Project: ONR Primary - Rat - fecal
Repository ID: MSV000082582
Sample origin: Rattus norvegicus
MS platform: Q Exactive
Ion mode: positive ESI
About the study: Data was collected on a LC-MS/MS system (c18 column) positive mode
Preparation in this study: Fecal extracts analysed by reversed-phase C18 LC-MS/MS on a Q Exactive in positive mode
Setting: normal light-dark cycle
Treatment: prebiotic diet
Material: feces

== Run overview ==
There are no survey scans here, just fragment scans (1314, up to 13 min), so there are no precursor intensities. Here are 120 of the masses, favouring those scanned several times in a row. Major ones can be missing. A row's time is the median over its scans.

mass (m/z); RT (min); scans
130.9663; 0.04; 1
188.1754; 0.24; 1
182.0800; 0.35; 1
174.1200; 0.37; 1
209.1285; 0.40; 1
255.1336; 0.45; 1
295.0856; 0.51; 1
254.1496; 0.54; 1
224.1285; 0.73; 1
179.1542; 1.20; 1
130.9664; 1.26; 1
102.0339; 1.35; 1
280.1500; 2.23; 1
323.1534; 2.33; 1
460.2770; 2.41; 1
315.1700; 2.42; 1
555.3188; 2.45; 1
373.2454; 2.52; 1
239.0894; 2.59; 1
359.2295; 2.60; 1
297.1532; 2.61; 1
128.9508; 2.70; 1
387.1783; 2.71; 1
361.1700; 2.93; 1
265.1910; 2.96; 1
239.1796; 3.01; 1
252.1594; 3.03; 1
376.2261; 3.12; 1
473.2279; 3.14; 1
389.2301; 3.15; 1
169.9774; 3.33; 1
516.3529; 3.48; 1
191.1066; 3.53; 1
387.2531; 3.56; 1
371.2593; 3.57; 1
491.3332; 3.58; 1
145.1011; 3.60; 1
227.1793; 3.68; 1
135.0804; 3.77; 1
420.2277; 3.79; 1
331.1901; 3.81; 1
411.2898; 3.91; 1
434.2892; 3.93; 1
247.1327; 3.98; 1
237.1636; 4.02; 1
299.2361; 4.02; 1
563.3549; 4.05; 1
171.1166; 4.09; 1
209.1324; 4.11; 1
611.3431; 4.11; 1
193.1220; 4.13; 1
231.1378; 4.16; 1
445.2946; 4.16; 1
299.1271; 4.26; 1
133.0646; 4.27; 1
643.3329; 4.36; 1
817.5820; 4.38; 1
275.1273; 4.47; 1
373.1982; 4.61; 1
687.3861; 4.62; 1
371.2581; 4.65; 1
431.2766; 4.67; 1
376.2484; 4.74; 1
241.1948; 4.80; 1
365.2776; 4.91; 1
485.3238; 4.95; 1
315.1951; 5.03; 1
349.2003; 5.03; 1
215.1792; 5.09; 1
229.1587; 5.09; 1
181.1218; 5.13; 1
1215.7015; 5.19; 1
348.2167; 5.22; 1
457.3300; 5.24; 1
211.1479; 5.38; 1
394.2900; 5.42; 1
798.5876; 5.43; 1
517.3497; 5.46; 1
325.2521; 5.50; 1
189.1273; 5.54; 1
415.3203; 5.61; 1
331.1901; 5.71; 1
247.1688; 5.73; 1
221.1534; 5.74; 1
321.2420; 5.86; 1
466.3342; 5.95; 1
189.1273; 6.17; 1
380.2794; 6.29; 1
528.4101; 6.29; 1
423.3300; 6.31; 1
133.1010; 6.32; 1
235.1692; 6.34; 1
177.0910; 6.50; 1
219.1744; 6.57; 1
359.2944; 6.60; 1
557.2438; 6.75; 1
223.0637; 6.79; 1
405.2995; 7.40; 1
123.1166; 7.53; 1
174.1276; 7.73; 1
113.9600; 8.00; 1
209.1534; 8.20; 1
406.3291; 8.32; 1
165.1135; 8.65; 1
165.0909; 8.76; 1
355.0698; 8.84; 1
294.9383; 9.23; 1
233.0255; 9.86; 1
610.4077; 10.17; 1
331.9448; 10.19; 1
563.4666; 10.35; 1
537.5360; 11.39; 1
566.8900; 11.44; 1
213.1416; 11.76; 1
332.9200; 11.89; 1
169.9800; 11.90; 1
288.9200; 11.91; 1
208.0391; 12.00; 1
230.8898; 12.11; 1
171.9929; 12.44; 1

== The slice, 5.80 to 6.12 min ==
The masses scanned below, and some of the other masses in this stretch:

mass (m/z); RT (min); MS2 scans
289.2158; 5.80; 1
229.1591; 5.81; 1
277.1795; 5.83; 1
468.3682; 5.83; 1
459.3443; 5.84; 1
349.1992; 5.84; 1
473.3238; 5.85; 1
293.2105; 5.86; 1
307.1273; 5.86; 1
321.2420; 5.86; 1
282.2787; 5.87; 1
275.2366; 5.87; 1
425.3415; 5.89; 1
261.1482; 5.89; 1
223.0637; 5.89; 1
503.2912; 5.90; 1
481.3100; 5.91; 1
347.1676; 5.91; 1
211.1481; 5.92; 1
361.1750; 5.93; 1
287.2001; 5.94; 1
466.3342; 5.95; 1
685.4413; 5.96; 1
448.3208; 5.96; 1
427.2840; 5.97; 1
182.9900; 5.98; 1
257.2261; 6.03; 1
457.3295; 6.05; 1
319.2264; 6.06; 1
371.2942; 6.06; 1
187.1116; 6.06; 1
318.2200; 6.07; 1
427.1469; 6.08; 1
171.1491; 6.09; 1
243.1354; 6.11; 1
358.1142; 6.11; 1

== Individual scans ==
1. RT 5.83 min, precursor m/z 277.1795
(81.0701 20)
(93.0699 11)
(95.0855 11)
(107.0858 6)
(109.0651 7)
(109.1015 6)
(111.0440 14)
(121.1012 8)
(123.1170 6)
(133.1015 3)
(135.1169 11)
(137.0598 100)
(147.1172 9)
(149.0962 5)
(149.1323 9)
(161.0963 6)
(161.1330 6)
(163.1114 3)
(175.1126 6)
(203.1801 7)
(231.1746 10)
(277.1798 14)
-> Composition C17H25O3+; not identified further.
Annotated peaks:
81.0701 = C6H9+
93.0699 = C7H9+
95.0855 = C7H11+
107.0858 = C8H11+
109.0651 = C7H9O+
109.1015 = C8H13+
111.0440 = C6H7O2+
121.1012 = C9H13+
123.1170 = C9H15+
135.1169 = C10H15+
137.0598 = C8H9O2+
147.1172 = C11H15+
149.0962 = C10H13O+
149.1323 = C11H17+
161.0963 = C11H13O+
161.1330 = C12H17+
175.1126 = C12H15O+
203.1801 = C15H23+ (C2H2O3 lost)
231.1746 = C16H23O+ (CH2O2 lost)
277.1798 = C17H25O3+ precursor

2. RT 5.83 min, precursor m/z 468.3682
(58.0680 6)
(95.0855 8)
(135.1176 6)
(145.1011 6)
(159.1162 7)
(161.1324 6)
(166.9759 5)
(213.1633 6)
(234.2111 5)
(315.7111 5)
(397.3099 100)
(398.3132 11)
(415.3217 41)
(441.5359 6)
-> [M+NH4]+ of C27H46O5. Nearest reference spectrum trihydroxycholestanoic acid, OC1CC2C(C(O)CC3CC(O)CCC32C)C2CCC(C(C)CCCC(C)C(=O)O)C12C; the fit is partial, so an isomer is as likely.
Annotated peaks:
145.1011 = C11H13+
159.1162 = C12H15+
161.1324 = C12H17+
213.1633 = C16H21+
397.3099 = C27H41O2+
415.3217 = C27H43O3+ (2 H2O + NH3 lost)

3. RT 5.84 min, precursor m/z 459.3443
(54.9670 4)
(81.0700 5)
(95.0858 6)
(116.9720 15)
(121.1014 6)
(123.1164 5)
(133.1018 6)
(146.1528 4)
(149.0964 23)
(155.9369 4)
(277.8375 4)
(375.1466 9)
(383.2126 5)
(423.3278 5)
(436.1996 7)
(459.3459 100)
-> Best ion formula, uncertain: C29H47O4+. This scan alone may not settle the call.
Annotated peaks:
81.0700 = C6H9+
95.0858 = C7H11+
121.1014 = C9H13+
123.1164 = C9H15+
133.1018 = C10H13+
149.0964 = C10H13O+
423.3278 = C29H43O2+ (2 H2O lost)
459.3459 = C29H47O4+ precursor
Chance of each structure for C29H46O4 [M+H]+:
CC(C)CCCC(C)C1CCC2C3C(=O)C=C4CC(O)(CC(=O)O)CCC4(C)C3CCC12C (0.12)
other (0.88)

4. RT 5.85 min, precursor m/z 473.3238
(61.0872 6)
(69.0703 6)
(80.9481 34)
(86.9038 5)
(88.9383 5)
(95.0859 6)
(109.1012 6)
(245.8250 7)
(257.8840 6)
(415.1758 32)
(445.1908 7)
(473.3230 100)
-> Comes out with scan 2, and together they fit one molecule, C27H46O5, as [M+NH4]+ there and [M+Na]+ here. So this ion is probably C27H46NaO5+.

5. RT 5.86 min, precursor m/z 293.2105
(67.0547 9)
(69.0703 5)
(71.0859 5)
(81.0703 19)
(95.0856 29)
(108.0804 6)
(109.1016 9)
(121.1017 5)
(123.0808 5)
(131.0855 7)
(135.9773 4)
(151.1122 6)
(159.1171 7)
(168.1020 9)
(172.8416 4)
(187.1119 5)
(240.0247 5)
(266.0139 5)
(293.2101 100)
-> Composition C18H29O3+; not identified further.
Annotated peaks:
67.0547 = C5H7+
69.0703 = C5H9+
71.0859 = C5H11+
81.0703 = C6H9+
95.0856 = C7H11+
109.1016 = C8H13+
121.1017 = C9H13+
123.0808 = C8H11O+
131.0855 = C10H11+
151.1122 = C10H15O+
159.1171 = C12H15+
293.2101 = C18H29O3+ precursor

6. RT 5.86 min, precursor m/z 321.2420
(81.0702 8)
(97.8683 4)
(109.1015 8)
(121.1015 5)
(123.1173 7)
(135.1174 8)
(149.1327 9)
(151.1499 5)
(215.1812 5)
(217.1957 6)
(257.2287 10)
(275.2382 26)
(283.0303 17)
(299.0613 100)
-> Likely formula C20H32O3 ([M+H]+, ion C20H33O3+). Much of the strong signal is not assigned to this ion.

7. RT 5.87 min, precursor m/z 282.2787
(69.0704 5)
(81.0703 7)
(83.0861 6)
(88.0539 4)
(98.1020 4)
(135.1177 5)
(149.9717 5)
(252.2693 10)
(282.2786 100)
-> Composition C18H36NO+; not identified further.
Annotated peaks:
69.0704 = C5H9+
81.0703 = C6H9+
83.0861 = C6H11+
135.1177 = C10H15+
252.2693 = C17H34N+ (CH2O lost)
282.2786 = C18H36NO+ precursor

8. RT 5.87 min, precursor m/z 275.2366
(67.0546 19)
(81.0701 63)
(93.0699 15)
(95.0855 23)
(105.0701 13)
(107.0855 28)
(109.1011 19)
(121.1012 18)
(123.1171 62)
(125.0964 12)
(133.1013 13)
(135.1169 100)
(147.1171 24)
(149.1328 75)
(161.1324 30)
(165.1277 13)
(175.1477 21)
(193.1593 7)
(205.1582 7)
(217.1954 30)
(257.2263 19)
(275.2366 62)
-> Composition C19H31O+; not identified further.
Annotated peaks:
67.0546 = C5H7+
81.0701 = C6H9+
93.0699 = C7H9+
95.0855 = C7H11+
105.0701 = C8H9+
107.0855 = C8H11+
109.1011 = C8H13+
121.1012 = C9H13+
123.1171 = C9H15+
125.0964 = C8H13O+
133.1013 = C10H13+
135.1169 = C10H15+
147.1171 = C11H15+
149.1328 = C11H17+
161.1324 = C12H17+
165.1277 = C11H17O+
175.1477 = C13H19+
193.1593 = C13H21O+ (C6H10 lost)
205.1582 = C14H21O+ (C5H10 lost)
217.1954 = C16H25+ (C3H6O lost)
257.2263 = C19H29+ (H2O lost)
275.2366 = C19H31O+ precursor

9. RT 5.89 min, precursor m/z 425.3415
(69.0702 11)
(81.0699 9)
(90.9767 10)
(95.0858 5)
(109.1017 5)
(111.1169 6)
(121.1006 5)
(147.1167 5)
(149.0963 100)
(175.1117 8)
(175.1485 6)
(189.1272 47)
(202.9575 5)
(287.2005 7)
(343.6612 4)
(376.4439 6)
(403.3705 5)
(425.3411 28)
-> Composition C29H45O2+; not identified further. Class: Prenol lipids.
Annotated peaks:
69.0702 = C5H9+
81.0699 = C6H9+
95.0858 = C7H11+
109.1017 = C8H13+
111.1169 = C8H15+
121.1006 = C9H13+
147.1167 = C11H15+
149.0963 = C10H13O+
175.1117 = C12H15O+
175.1485 = C13H19+
189.1272 = C13H17O+
287.2005 = C19H27O2+
425.3411 = C29H45O2+ precursor

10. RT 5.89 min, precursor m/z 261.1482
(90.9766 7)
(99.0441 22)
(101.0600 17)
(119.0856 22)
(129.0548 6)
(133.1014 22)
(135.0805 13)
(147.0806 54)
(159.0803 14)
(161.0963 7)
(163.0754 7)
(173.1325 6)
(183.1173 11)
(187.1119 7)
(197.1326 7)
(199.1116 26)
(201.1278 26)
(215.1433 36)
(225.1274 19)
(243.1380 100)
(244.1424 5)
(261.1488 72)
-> Likely formula C16H20O3 ([M+H]+, ion C16H21O3+).
Annotated peaks:
99.0441 = C5H7O2+
101.0600 = C5H9O2+
119.0856 = C9H11+
129.0548 = C6H9O3+
133.1014 = C10H13+
135.0805 = C9H11O+
147.0806 = C10H11O+
159.0803 = C11H11O+
161.0963 = C11H13O+
163.0754 = C10H11O2+ (C6H10O lost)
173.1325 = C13H17+ (C3H4O3 lost)
183.1173 = C14H15+ (C2H6O3 lost)
187.1119 = C13H15O+ (C3H6O2 lost)
197.1326 = C15H17+ (CH2O2 + H2O lost)
199.1116 = C14H15O+ (C2H6O2 lost)
201.1278 = C14H17O+ (C2H4O2 lost)
215.1433 = C15H19O+ (CH2O2 lost)
225.1274 = C16H17O+ (2 H2O lost)
243.1380 = C16H19O2+ (H2O lost)
261.1488 = C16H21O3+ precursor
Chance of each structure:
CC(O)C=CC1C=CC(=O)C1=CCCCCCC(=O)O as [M+H-H2O]+ (0.05)
CC=CCC1C=CC(=O)C1=CCC1CCCC(=O)O1 as [M+H]+ (0.05)
other (0.90)

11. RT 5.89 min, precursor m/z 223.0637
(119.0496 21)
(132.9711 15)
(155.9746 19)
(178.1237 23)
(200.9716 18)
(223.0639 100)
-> Likely inorganic or metal-containing ion. This scan alone may not settle the call.

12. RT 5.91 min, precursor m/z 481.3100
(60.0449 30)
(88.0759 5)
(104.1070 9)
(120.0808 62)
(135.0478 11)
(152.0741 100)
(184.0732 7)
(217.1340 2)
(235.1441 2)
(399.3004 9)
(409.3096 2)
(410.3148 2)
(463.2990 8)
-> Formula candidates: C26H45N2O4S+ 0.36. Fragments with one fitting formula: 120.0808 C8H10N+, 104.1070 C5H14NO+, 88.0759 C4H10NO+, 60.0449 C2H6NO+. Possible markers: 120.0808 (phenylalanine immonium).

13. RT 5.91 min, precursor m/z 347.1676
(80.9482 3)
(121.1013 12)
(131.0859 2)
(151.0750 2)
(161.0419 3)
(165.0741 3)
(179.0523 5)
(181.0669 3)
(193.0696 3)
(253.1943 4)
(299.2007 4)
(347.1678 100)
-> Formula candidates: C20H27O3S+ 0.26. Fragments with one fitting formula: 131.0859 C10H11+, 121.1013 C9H13+.

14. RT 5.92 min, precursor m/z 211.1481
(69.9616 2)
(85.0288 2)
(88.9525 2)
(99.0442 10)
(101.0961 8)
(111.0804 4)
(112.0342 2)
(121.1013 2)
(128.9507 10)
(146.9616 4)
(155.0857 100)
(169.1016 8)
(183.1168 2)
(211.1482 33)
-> Composition C16H19+; not identified further. This scan alone may not settle the call.
Annotated peaks:
155.0857 = C12H11+ (C4H8 lost)
169.1016 = C13H13+ (C3H6 lost)
211.1482 = C16H19+ precursor

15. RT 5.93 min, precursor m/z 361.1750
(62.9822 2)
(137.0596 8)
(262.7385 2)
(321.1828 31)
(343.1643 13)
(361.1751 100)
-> Formula candidates: C15H31NaO6P+ 0.08. Losses from the precursor: H2O to 343.1643.

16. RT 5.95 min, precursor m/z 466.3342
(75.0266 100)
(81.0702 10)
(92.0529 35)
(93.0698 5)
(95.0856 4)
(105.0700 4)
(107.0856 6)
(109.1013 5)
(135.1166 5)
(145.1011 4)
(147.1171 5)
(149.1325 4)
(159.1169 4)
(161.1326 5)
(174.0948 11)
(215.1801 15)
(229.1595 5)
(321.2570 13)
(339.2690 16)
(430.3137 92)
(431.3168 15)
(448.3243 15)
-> [M+H]+ of C27H47NO3S; a weak lead is CSCCNC(=O)CCC(C)C1CCC2C3CCC4CC(O)CCC4(C)C3CC(O)C12C or something close to it.
Annotated peaks:
75.0266 = C3H7S+
81.0702 = C6H9+
92.0529 = C3H10NS+
93.0698 = C7H9+
95.0856 = C7H11+
105.0700 = C8H9+
107.0856 = C8H11+
109.1013 = C8H13+
135.1166 = C10H15+
147.1171 = C11H15+
149.1325 = C11H17+
159.1169 = C12H15+
161.1326 = C12H17+
174.0948 = C8H16NOS+
215.1801 = C16H23+
229.1595 = C16H21O+
321.2570 = C24H33+
339.2690 = C24H35O+
430.3137 = C27H44NOS+ (2 H2O lost)
448.3243 = C27H46NO2S+ (H2O lost)
Chance of each structure for C27H47NO3S [M+H]+:
CSCCNC(=O)CCC(C)C1CCC2C3CCC4CC(O)CCC4(C)C3CC(O)C12C (0.30)
CSCCNC(=O)CCC(C)C1CCC2C3C(O)CC4CC(O)CCC4(C)C3CCC12C (0.19)
other (0.51)

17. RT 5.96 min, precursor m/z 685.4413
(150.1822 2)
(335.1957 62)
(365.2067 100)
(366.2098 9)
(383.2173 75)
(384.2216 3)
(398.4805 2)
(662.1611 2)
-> Formula candidates: C39H61N2O8+ 0.12.

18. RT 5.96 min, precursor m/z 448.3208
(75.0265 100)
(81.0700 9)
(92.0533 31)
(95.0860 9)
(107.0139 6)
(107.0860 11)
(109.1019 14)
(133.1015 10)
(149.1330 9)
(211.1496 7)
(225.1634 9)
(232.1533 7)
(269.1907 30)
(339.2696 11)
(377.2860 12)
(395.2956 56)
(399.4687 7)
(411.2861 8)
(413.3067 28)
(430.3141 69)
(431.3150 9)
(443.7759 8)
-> Fragments with one fitting formula: 149.1330 C11H17+, 133.1015 C10H13+, 109.1019 C8H13+, 107.0860 C8H11+, 95.0860 C7H11+, 81.0700 C6H9+.

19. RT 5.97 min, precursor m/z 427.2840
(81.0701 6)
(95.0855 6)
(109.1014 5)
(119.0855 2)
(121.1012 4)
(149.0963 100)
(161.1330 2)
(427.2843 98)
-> Best ion formula, uncertain: C27H39O4+.
Annotated peaks:
81.0701 = C6H9+
95.0855 = C7H11+
109.1014 = C8H13+
149.0963 = C10H13O+
427.2843 = C27H39O4+ precursor

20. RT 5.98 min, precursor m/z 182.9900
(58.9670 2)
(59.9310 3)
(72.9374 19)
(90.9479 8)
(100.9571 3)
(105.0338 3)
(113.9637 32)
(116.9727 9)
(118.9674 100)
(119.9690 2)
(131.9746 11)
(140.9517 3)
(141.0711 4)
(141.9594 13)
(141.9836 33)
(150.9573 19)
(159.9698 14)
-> Likely inorganic or metal-containing ion.

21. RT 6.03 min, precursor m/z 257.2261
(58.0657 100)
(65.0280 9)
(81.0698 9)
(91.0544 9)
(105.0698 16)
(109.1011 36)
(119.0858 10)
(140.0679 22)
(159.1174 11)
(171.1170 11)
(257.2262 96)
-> Composition C19H29+; not identified further. This scan alone may not settle the call.

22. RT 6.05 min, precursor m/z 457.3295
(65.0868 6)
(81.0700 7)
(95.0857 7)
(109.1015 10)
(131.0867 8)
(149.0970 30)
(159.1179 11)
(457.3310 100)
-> Best ion formula, uncertain: C29H45O4+. This scan alone may not settle the call.
Annotated peaks:
81.0700 = C6H9+
95.0857 = C7H11+
109.1015 = C8H13+
149.0970 = C10H13O+
159.1179 = C12H15+
457.3310 = C29H45O4+ precursor

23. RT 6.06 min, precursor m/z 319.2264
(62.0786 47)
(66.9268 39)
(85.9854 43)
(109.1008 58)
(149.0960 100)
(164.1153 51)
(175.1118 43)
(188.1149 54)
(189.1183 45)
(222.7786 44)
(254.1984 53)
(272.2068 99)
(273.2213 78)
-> Likely formula C20H30O3 ([M+H]+, ion C20H31O3+).

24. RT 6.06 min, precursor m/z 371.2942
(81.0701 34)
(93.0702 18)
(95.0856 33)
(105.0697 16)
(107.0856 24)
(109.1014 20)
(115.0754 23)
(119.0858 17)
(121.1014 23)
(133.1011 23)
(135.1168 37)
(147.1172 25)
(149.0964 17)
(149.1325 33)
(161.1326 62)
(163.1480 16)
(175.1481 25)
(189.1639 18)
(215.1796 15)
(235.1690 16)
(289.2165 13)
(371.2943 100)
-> Composition C25H39O2+; not identified further. Class: Steroids and steroid derivatives.
Annotated peaks:
81.0701 = C6H9+
93.0702 = C7H9+
95.0856 = C7H11+
105.0697 = C8H9+
107.0856 = C8H11+
109.1014 = C8H13+
115.0754 = C6H11O2+
119.0858 = C9H11+
121.1014 = C9H13+
133.1011 = C10H13+
135.1168 = C10H15+
147.1172 = C11H15+
149.0964 = C10H13O+
149.1325 = C11H17+
161.1326 = C12H17+
163.1480 = C12H19+
175.1481 = C13H19+
189.1639 = C14H21+
215.1796 = C16H23+
235.1690 = C15H23O2+
289.2165 = C19H29O2+ (C6H10 lost)
371.2943 = C25H39O2+ precursor

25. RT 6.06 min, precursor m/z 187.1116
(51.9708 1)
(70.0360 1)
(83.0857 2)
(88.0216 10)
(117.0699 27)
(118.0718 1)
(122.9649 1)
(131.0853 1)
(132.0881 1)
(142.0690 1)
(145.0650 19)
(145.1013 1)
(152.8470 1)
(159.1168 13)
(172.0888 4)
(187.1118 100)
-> Composition C13H15O+; not identified further.
Annotated peaks:
83.0857 = C6H11+
117.0699 = C9H9+ (C4H6O lost)
131.0853 = C10H11+ (C3H4O lost)
145.0650 = C10H9O+ (C3H6 lost)
145.1013 = C11H13+ (C2H2O lost)
159.1168 = C12H15+ (CO lost)
172.0888 = C12H12O+•
187.1118 = C13H15O+ precursor

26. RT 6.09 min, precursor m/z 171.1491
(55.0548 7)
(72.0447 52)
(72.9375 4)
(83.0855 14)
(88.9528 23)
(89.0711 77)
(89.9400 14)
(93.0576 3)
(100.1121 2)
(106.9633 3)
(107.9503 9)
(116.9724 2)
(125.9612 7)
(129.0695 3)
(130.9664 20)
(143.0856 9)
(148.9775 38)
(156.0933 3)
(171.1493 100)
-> Composition C9H19N2O+; not identified further.
Annotated peaks:
55.0548 = C4H7+
72.0447 = C3H6NO+ (C6H13N lost)
83.0855 = C6H11+ (C3H8N2O lost)
89.0711 = C3H9N2O+ (C6H10 lost)
171.1493 = C9H19N2O+ precursor
Chance of each structure for C9H18N2O [M+H]+:
3-Cyclohexyl-1,1-dimethylurea, CN(C)C(=O)NC1CCCCC1 (0.37)
other (0.63)

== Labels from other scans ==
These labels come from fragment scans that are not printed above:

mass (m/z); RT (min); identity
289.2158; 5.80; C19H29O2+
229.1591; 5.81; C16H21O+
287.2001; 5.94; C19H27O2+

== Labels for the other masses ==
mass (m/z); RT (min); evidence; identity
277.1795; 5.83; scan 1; C17H25O3+
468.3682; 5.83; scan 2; tentatively trihydroxycholestanoic acid or an isomer, C27H46O5 [M+NH4]+
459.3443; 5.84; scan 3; tentatively C29H47O4+
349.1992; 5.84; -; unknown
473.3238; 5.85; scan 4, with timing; probably [M+Na]+ of the molecule that gives 468.3682 (tentatively trihydroxycholestanoic acid or an isomer)
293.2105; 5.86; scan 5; C18H29O3+
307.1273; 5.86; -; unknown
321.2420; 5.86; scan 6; probably C20H32O3 [M+H]+ (the spectrum may be mixed)
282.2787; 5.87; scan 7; C18H36NO+
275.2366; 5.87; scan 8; C19H31O+
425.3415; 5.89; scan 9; C29H45O2+
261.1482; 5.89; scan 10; probably C16H20O3 [M+H]+
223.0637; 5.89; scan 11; probably an inorganic or metal-containing ion
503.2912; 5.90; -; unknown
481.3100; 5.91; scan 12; unknown
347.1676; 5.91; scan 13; unknown
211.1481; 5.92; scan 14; probably C16H19+
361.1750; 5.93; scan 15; unknown
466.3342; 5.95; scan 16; tentatively CSCCNC(=O)CCC(C)C1CCC2C3CCC4CC(O)CCC4(C)C3CC(O)C12C or an isomer, C27H47NO3S [M+H]+
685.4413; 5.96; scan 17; unknown
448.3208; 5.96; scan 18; unknown
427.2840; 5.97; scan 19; tentatively C27H39O4+
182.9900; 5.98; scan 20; probably an inorganic or metal-containing ion
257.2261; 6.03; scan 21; probably C19H29+
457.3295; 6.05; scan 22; tentatively C29H45O4+
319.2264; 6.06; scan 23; probably C20H30O3 [M+H]+
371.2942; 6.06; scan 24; C25H39O2+
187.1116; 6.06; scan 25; C13H15O+
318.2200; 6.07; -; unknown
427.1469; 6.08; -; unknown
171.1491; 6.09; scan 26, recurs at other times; C9H19N2O+ (perhaps background, or a peak's tail)
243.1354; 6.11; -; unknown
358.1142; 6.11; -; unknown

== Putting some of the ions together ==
- At 5.83 min, 2 masses probably come from one molecule, tentatively trihydroxycholestanoic acid or an isomer (C27H46O5): 468.3682 [M+NH4]+ and 473.3238 [M+Na]+.